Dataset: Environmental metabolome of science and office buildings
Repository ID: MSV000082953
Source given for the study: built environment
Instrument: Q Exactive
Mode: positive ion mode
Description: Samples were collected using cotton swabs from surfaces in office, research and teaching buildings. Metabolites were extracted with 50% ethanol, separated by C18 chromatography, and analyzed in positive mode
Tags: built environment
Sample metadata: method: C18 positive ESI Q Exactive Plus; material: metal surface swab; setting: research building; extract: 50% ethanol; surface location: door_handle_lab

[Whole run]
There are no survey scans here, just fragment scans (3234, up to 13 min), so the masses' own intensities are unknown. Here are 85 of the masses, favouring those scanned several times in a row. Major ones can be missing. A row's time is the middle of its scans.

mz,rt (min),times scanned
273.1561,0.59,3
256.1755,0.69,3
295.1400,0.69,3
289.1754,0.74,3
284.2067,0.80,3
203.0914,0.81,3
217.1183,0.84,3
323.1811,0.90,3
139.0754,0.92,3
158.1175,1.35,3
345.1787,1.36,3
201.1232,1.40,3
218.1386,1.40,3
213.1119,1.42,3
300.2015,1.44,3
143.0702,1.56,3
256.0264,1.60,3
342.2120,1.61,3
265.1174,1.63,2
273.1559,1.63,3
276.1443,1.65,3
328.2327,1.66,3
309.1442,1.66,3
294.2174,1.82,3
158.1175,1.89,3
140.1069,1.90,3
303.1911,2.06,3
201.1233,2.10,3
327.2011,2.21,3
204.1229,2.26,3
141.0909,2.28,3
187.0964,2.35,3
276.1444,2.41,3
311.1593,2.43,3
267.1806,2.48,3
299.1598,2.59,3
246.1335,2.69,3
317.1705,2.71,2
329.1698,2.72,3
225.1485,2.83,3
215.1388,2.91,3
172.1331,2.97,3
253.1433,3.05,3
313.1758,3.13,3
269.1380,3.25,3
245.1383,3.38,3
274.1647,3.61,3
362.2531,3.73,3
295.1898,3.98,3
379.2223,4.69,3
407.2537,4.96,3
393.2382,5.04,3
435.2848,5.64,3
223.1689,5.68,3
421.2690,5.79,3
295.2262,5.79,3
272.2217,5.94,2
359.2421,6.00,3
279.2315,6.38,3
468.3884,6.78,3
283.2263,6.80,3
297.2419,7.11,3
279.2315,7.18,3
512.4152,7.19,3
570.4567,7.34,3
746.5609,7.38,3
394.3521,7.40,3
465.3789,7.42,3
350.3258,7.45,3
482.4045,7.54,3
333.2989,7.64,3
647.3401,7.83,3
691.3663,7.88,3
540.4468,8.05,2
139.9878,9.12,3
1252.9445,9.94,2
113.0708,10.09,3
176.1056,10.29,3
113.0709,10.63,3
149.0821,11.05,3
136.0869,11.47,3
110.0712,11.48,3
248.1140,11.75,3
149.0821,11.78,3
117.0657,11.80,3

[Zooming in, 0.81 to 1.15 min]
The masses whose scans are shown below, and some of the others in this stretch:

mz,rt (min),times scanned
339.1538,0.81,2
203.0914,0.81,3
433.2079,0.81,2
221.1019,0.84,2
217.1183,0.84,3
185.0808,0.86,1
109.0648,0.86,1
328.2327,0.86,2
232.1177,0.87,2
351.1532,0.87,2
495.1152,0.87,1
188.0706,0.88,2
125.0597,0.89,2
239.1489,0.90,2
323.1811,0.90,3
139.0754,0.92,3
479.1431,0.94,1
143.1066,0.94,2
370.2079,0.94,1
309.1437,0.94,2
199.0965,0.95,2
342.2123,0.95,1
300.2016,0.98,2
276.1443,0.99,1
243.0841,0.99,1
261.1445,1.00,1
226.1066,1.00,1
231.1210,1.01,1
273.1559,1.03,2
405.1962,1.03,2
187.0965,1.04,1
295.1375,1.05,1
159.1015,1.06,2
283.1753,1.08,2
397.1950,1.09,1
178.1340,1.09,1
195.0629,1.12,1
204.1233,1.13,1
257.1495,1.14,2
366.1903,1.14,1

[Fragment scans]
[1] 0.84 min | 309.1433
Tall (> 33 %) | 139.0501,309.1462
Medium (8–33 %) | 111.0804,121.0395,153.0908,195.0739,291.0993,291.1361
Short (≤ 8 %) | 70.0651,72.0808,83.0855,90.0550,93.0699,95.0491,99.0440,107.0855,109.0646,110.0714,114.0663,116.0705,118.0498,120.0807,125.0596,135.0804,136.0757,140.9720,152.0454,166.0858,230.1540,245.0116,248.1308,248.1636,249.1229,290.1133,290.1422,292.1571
By mass alone: 139.0501 C6H7N2O2+, 136.0757 C8H10NO+, 135.0804 C9H11O+, 120.0807 C8H10N+, 111.0804 C7H11O+, 107.0855 C8H11+, 99.0440 C5H7O2+, 95.0491 C6H7O+, 93.0699 C7H9+, 90.0550 C3H8NO2+, 83.0855 C6H11+, 72.0808 C4H10N+, 70.0651 C4H8N+.

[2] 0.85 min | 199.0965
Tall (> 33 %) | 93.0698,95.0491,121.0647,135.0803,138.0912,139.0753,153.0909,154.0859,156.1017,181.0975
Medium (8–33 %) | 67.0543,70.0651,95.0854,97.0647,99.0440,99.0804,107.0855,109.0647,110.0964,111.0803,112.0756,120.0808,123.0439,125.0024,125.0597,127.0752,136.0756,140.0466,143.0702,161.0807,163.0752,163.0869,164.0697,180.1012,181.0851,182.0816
Neutral losses: 2 H2O to 163.0752, CH2O2 to 153.0909, C2H4O2 to 139.0753, CH2O2 + H2O to 135.0803. By mass alone: 154.0859 C8H12NO2+, 143.0702 C7H11O3+, 138.0912 C8H12NO+, 136.0756 C8H10NO+, 135.0803 C9H11O+, 127.0752 C7H11O2+, 125.0597 C7H9O2+, 123.0439 C7H7O2+, 121.0647 C8H9O+, 120.0808 C8H10N+, 111.0803 C7H11O+, 109.0647 C7H9O+, 107.0855 C8H11+, 99.0804 C6H11O+, 99.0440 C5H7O2+, 97.0647 C6H9O+, 95.0854 C7H11+, 95.0491 C6H7O+, 93.0698 C7H9+, 70.0651 C4H8N+, 67.0543 C5H7+. Commonly read as 70.0651 (proline immonium), though other structures fit.

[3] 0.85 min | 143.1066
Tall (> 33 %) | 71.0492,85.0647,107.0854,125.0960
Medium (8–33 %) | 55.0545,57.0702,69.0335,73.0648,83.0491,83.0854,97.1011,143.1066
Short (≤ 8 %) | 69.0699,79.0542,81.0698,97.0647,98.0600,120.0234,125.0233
Ion C8H15O2+, likely [M+H]+ of C8H14O2; structure open. Estimated probability 0.89.
Annotated peaks:
55.0545 = C4H7+
57.0702 = C4H9+
69.0335 = C4H5O+
69.0699 = C5H9+
71.0492 = C4H7O+
73.0648 = C4H9O+
79.0542 = C6H7+
81.0698 = C6H9+
83.0491 = C5H7O+
83.0854 = C6H11+
85.0647 = C5H9O+
97.0647 = C6H9O+
97.1011 = C7H13+
107.0854 = C8H11+
125.0960 = C8H13O+
143.1066 = C8H15O2+ precursor

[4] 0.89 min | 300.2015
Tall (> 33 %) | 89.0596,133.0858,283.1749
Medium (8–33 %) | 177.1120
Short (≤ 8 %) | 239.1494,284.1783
C12H26O7, seen as [M+NH4]+; assigned to Hexaethylene glycol, OCCOCCOCCOCCOCCOCCO. Estimated probability 0.93. Class: Organooxygen compounds.
Annotated peaks:
89.0596 = C4H9O2+ from *CCOCCO
133.0858 = C6H13O3+ from *CCOCCOCCO
239.1494 = C10H23O6+ from *OCCOCCOCCOCCOCCO
283.1749 = C12H27O7+
Possible structures for C12H26O7 [M+NH4]+ (probability):
Hexaethylene glycol, OCCOCCOCCOCCOCCOCCO (0.93)
none of these (0.07)

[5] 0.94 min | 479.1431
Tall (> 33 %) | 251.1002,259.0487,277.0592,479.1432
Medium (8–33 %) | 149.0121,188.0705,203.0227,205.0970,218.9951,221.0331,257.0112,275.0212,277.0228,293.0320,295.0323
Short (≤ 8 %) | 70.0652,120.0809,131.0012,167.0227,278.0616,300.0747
By mass alone: 120.0809 C8H10N+, 70.0652 C4H8N+.

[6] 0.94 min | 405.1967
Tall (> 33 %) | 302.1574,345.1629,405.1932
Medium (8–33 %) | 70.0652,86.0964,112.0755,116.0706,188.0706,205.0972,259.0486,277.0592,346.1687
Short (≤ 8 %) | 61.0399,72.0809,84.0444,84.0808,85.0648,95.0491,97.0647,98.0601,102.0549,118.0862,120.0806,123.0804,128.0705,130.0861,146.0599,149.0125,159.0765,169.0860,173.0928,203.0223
By mass alone: 159.0765 C6H11N2O3+, 130.0861 C6H12NO2+, 128.0705 C6H10NO2+, 116.0706 C5H10NO2+, 112.0755 C6H10NO+, 86.0964 C5H12N+, 84.0808 C5H10N+, 70.0652 C4H8N+. Commonly read as 70.0652 (proline immonium), though other structures fit.

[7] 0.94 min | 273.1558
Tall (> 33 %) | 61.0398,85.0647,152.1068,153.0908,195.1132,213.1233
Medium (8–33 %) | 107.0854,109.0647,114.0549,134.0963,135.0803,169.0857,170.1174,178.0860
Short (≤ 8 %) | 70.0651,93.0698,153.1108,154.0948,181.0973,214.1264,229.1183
By mass alone: 170.1174 C9H16NO2+, 152.1068 C9H14NO+, 135.0803 C9H11O+, 134.0963 C9H12N+, 114.0549 C5H8NO2+, 109.0647 C7H9O+, 107.0854 C8H11+, 85.0647 C5H9O+. Tentative formulas, best first: C11H21N4O4+, score 0.27.

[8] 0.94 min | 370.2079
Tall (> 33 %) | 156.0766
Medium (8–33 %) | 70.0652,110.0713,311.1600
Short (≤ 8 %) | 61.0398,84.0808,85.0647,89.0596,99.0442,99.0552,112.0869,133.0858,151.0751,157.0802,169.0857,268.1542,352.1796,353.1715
Best ion formula, uncertain: C16H28N5O5+. Estimated probability 0.75.
Annotated peaks:
70.0652 = C4H8N+
84.0808 = C5H10N+
85.0647 = C5H9O+
89.0596 = C4H9O2+
99.0442 = C5H7O2+
99.0552 = C4H7N2O+
110.0713 = C5H8N3+
112.0869 = C5H10N3+
133.0858 = C6H13O3+
151.0751 = C9H11O2+
156.0766 = C6H10N3O2+
169.0857 = C9H13O3+
268.1542 = C14H22NO4+
311.1600 = C15H23N2O5+

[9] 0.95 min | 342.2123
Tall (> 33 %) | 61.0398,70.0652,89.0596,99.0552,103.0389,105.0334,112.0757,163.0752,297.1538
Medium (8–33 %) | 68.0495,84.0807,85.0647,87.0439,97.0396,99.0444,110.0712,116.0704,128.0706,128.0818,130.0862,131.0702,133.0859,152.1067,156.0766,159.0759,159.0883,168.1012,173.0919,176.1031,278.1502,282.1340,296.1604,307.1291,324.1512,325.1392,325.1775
Best ion formula, uncertain: C14H32NO8+. A better scan would help confirm this. Estimated probability 0.90.
Annotated peaks:
85.0647 = C5H9O+
87.0439 = C4H7O2+
89.0596 = C4H9O2+
99.0444 = C5H7O2+
103.0389 = C4H7O3+
105.0334 = C7H5O+
131.0702 = C6H11O3+
133.0859 = C6H13O3+
152.1067 = C9H14NO+
163.0752 = C10H11O2+
168.1012 = C9H14NO2+
297.1538 = C12H25O8+

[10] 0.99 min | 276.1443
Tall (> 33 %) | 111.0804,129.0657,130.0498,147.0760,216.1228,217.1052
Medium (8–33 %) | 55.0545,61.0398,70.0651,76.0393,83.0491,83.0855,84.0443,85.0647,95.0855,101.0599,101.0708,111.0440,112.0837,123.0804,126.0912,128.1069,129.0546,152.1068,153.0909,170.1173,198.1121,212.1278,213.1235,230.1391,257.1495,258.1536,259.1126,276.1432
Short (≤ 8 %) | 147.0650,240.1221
Best ion formula, uncertain: C12H22NO6+. Estimated probability 0.83. Class: Carboxylic acids and derivatives.
Annotated peaks:
55.0545 = C4H7+
70.0651 = C4H8N+
76.0393 = C2H6NO2+
83.0491 = C5H7O+
83.0855 = C6H11+
84.0443 = C4H6NO+
85.0647 = C5H9O+
95.0855 = C7H11+
101.0599 = C5H9O2+
111.0440 = C6H7O2+
111.0804 = C7H11O+
123.0804 = C8H11O+
126.0912 = C7H12NO+
128.1069 = C7H14NO+
129.0546 = C6H9O3+
130.0498 = C5H8NO3+
147.0650 = C6H11O4+
152.1068 = C9H14NO+
153.0909 = C9H13O2+
170.1173 = C9H16NO2+
198.1121 = C10H16NO3+
212.1278 = C11H18NO3+
216.1228 = C10H18NO4+
230.1391 = C11H20NO4+
240.1221 = C12H18NO4+
276.1432 = C12H22NO6+ precursor

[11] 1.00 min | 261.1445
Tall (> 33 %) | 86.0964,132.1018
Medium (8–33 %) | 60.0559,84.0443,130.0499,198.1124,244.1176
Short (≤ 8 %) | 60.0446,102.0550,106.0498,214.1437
Neutral formula C11H20N2O5 ([M+H]+); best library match gamma-Glutamylleucine, SMILES CC(C)CC(N=C(O)CCC(N)C(=O)O)C(=O)O. Stereochemistry is not determined. (Organic acids and derivatives / Carboxylic acids and derivatives).
Annotated peaks:
84.0443 = C4H6NO+
86.0964 = C5H12N+
102.0550 = C4H8NO2+
130.0499 = C5H8NO3+
132.1018 = C6H14NO2+
198.1124 = C10H16NO3+
244.1176 = C11H18NO5+

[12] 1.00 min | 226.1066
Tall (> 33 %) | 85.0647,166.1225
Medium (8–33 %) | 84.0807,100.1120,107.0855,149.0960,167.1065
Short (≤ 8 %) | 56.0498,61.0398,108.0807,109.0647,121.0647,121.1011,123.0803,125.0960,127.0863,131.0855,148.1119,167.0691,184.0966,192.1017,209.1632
Best ion formula, uncertain: C11H16NO4+. Estimated probability 0.57.
Annotated peaks:
56.0498 = C3H6N+
84.0807 = C5H10N+
85.0647 = C5H9O+
107.0855 = C8H11+
108.0807 = C7H10N+
109.0647 = C7H9O+
121.0647 = C8H9O+
121.1011 = C9H13+
123.0803 = C8H11O+
125.0960 = C8H13O+
131.0855 = C10H11+
148.1119 = C10H14N+
149.0960 = C10H13O+
167.1065 = C10H15O2+
184.0966 = C9H14NO3+

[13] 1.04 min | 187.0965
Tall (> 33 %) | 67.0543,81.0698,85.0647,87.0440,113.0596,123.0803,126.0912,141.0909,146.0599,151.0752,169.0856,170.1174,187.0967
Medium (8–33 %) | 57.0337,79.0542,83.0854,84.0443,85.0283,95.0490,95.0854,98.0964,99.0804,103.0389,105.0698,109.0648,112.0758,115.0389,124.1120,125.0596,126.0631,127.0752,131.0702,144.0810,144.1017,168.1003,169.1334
Ion C9H15O4+, likely [M+H]+ of C9H14O4; structure open. Estimated probability 0.79.
Annotated peaks:
57.0337 = C3H5O+
67.0543 = C5H7+
79.0542 = C6H7+
81.0698 = C6H9+
83.0854 = C6H11+
85.0283 = C4H5O2+
85.0647 = C5H9O+
87.0440 = C4H7O2+
95.0490 = C6H7O+
95.0854 = C7H11+
99.0804 = C6H11O+
103.0389 = C4H7O3+
105.0698 = C8H9+
109.0648 = C7H9O+
113.0596 = C6H9O2+
115.0389 = C5H7O3+
123.0803 = C8H11O+
125.0596 = C7H9O2+
127.0752 = C7H11O2+
131.0702 = C6H11O3+
141.0909 = C8H13O2+
151.0752 = C9H11O2+
169.0856 = C9H13O3+
187.0967 = C9H15O4+ precursor

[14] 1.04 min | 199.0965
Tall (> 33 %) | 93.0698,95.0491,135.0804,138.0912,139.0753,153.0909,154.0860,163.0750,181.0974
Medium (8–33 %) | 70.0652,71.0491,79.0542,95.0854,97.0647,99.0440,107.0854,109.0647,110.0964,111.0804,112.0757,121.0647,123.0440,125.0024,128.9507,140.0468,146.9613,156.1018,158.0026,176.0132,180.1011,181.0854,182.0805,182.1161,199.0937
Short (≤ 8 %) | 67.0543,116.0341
Best ion formula, uncertain: C10H15O4+. Estimated probability 0.76.
Annotated peaks:
67.0543 = C5H7+
71.0491 = C4H7O+
79.0542 = C6H7+
93.0698 = C7H9+
95.0491 = C6H7O+
95.0854 = C7H11+
97.0647 = C6H9O+
99.0440 = C5H7O2+
107.0854 = C8H11+
109.0647 = C7H9O+
111.0804 = C7H11O+
121.0647 = C8H9O+
123.0440 = C7H7O2+
135.0804 = C9H11O+
139.0753 = C8H11O2+
153.0909 = C9H13O2+
163.0750 = C10H11O2+
181.0854 = C10H13O3+
Possible structures for C10H14O4 [M+H]+ (probability):
1-(2-methyl-5-oxooxolan-2-yl)pentane-1,4-dione, CC(=O)CCC(=O)C1(C)CCC(=O)O1 (0.35)
none of these (0.65)

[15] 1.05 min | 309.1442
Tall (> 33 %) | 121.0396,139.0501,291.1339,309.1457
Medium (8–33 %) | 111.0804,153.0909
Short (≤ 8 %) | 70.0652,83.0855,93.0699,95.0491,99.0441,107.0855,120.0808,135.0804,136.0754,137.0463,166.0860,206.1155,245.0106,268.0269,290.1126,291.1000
Best ion formula, uncertain: C15H21N2O5+. Estimated probability 0.63.
Annotated peaks:
70.0652 = C4H8N+
83.0855 = C6H11+
93.0699 = C7H9+
95.0491 = C6H7O+
99.0441 = C5H7O2+
107.0855 = C8H11+
111.0804 = C7H11O+
120.0808 = C8H10N+
121.0396 = C6H5N2O+
135.0804 = C9H11O+
136.0754 = C8H10NO+
139.0501 = C6H7N2O2+
153.0909 = C9H13O2+
166.0860 = C9H12NO2+
291.1339 = C15H19N2O4+
309.1457 = C15H21N2O5+ precursor

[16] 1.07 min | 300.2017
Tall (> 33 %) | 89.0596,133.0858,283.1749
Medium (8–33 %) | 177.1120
C12H26O7, seen as [M+NH4]+; assigned to Hexaethylene glycol, OCCOCCOCCOCCOCCOCCO. Estimated probability 0.94. Class: Organooxygen compounds.
Annotated peaks:
89.0596 = C4H9O2+ from *CCOCCO
133.0858 = C6H13O3+ from *CCOCCOCCO
283.1749 = C12H27O7+
Possible structures for C12H26O7 [M+NH4]+ (probability):
Hexaethylene glycol, OCCOCCOCCOCCOCCOCCO (0.94)
none of these (0.06)

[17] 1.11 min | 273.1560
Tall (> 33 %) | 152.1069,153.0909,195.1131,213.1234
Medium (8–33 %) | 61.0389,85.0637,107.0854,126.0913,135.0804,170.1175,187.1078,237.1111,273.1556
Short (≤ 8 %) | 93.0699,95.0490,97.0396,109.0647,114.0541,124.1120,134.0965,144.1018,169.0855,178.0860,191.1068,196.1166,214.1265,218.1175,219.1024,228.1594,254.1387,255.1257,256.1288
Tentative formulas, best first: C11H21N4O4+, score 0.71. If right, neutral C11H20N4O4, [M+H]+. If C11H21N4O4+: fragment formulas: 256.1288 C11H18N3O4+, 213.1234 C10H17N2O3+, 195.1131 C10H15N2O2+, 187.1078 C8H15N2O3+, 178.0860 C10H12NO2+, 170.1175 C9H16NO2+, 169.0855 C9H13O3+, 153.0909 C9H13O2+, 152.1069 C9H14NO+, 144.1018 C7H14NO2+, 135.0804 C9H11O+, 134.0965 C9H12N+, 126.0913 C7H12NO+, 124.1120 C8H14N+, 114.0541 C5H8NO2+, 109.0647 C7H9O+, 107.0854 C8H11+, 97.0396 C4H5N2O+, 95.0490 C6H7O+, 93.0699 C7H9+.

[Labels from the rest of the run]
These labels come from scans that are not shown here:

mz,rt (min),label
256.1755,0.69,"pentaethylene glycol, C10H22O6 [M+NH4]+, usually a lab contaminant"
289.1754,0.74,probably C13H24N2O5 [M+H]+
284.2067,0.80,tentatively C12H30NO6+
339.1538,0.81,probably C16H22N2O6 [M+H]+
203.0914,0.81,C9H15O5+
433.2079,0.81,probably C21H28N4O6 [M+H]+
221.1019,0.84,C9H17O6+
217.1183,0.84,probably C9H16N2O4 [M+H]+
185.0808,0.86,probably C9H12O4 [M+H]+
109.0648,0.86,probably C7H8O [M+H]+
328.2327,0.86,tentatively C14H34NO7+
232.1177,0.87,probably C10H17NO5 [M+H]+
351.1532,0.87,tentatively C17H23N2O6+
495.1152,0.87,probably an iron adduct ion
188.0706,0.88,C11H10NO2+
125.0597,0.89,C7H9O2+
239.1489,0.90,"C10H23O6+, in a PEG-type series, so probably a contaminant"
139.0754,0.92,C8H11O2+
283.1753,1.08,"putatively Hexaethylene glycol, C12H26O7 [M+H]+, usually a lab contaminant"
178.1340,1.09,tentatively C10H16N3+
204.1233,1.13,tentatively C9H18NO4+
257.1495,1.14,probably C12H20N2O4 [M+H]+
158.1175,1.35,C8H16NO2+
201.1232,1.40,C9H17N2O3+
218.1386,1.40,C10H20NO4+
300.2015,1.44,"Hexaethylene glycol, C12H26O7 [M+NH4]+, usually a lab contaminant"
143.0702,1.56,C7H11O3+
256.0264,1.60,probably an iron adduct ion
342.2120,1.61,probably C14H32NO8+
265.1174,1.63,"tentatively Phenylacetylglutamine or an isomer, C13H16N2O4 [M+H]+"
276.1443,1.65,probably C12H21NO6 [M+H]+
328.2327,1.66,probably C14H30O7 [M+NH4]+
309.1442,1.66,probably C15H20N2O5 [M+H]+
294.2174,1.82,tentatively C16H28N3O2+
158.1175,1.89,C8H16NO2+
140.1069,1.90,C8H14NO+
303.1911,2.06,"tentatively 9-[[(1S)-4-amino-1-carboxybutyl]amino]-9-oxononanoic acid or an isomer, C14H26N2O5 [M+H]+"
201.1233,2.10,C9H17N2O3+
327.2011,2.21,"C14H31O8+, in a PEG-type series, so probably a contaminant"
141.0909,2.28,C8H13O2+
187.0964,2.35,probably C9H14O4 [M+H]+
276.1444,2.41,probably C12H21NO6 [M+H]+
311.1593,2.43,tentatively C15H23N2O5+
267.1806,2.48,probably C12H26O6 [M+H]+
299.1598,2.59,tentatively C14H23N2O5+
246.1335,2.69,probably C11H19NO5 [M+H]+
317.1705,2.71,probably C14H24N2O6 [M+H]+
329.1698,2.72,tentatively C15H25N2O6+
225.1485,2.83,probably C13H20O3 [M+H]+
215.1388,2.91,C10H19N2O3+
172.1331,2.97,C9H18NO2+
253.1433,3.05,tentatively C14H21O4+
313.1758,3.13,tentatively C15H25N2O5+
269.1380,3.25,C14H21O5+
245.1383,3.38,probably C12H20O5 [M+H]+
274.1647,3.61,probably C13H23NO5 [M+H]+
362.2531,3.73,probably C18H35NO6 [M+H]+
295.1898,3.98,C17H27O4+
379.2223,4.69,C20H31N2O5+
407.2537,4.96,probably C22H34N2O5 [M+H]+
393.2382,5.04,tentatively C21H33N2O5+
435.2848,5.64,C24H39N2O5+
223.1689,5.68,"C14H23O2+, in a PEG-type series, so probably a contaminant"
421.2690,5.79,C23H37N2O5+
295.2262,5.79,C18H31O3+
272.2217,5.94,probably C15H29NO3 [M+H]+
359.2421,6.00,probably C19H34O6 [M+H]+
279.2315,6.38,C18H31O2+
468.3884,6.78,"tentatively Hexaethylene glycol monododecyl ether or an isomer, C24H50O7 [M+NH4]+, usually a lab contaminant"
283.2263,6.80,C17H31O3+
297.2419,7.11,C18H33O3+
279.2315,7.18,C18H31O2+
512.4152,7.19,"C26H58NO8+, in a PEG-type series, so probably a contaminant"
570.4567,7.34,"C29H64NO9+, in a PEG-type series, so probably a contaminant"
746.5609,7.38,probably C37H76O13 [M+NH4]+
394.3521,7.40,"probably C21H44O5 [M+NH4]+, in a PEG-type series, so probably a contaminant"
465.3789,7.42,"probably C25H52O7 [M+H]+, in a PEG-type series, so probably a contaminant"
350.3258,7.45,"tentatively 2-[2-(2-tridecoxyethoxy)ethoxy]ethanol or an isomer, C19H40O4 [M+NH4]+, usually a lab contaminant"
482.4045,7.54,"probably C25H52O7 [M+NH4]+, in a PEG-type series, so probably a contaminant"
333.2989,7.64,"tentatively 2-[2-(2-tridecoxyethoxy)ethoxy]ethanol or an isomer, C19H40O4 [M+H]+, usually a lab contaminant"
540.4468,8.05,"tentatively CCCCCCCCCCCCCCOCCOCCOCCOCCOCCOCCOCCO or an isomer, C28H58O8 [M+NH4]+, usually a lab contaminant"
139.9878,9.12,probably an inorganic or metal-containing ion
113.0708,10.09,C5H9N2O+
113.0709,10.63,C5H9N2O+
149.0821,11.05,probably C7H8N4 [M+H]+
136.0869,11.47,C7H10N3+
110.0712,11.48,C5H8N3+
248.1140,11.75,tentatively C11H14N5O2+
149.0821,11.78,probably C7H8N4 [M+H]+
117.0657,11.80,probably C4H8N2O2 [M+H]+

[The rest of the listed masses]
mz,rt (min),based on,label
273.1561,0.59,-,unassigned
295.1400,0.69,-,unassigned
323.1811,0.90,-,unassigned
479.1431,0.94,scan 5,unassigned
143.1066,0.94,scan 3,probably C8H14O2 [M+H]+
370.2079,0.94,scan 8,tentatively C16H28N5O5+
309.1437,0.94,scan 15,tentatively C15H21N2O5+
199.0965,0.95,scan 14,tentatively C10H15O4+
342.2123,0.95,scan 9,tentatively C14H32NO8+
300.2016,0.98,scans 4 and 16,"Hexaethylene glycol, C12H26O7 [M+NH4]+, usually a lab contaminant"
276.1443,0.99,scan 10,tentatively C12H22NO6+
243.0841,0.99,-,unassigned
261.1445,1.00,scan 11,"putatively gamma-Glutamylleucine or an isomer, C11H20N2O5 [M+H]+"
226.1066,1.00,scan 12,tentatively C11H16NO4+
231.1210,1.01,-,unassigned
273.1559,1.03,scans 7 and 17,unassigned
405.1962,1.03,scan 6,unassigned
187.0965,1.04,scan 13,probably C9H14O4 [M+H]+
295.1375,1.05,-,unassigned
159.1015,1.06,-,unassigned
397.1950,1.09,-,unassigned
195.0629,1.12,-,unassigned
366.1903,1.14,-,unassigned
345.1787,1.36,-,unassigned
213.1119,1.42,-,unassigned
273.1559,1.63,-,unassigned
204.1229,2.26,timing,probably [M+NH4]+ of the molecule that gives 187.0964 (C9H14O4)
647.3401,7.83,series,"likely an ethoxylated polymer, in a series with steps of C2H4O"
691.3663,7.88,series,"likely an ethoxylated polymer, in a series with steps of C2H4O"
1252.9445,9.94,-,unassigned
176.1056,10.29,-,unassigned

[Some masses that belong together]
- At 2.35 min, 2 masses probably come from one molecule, C9H14O4: 187.0964 [M+H]+ and 204.1229 [M+NH4]+.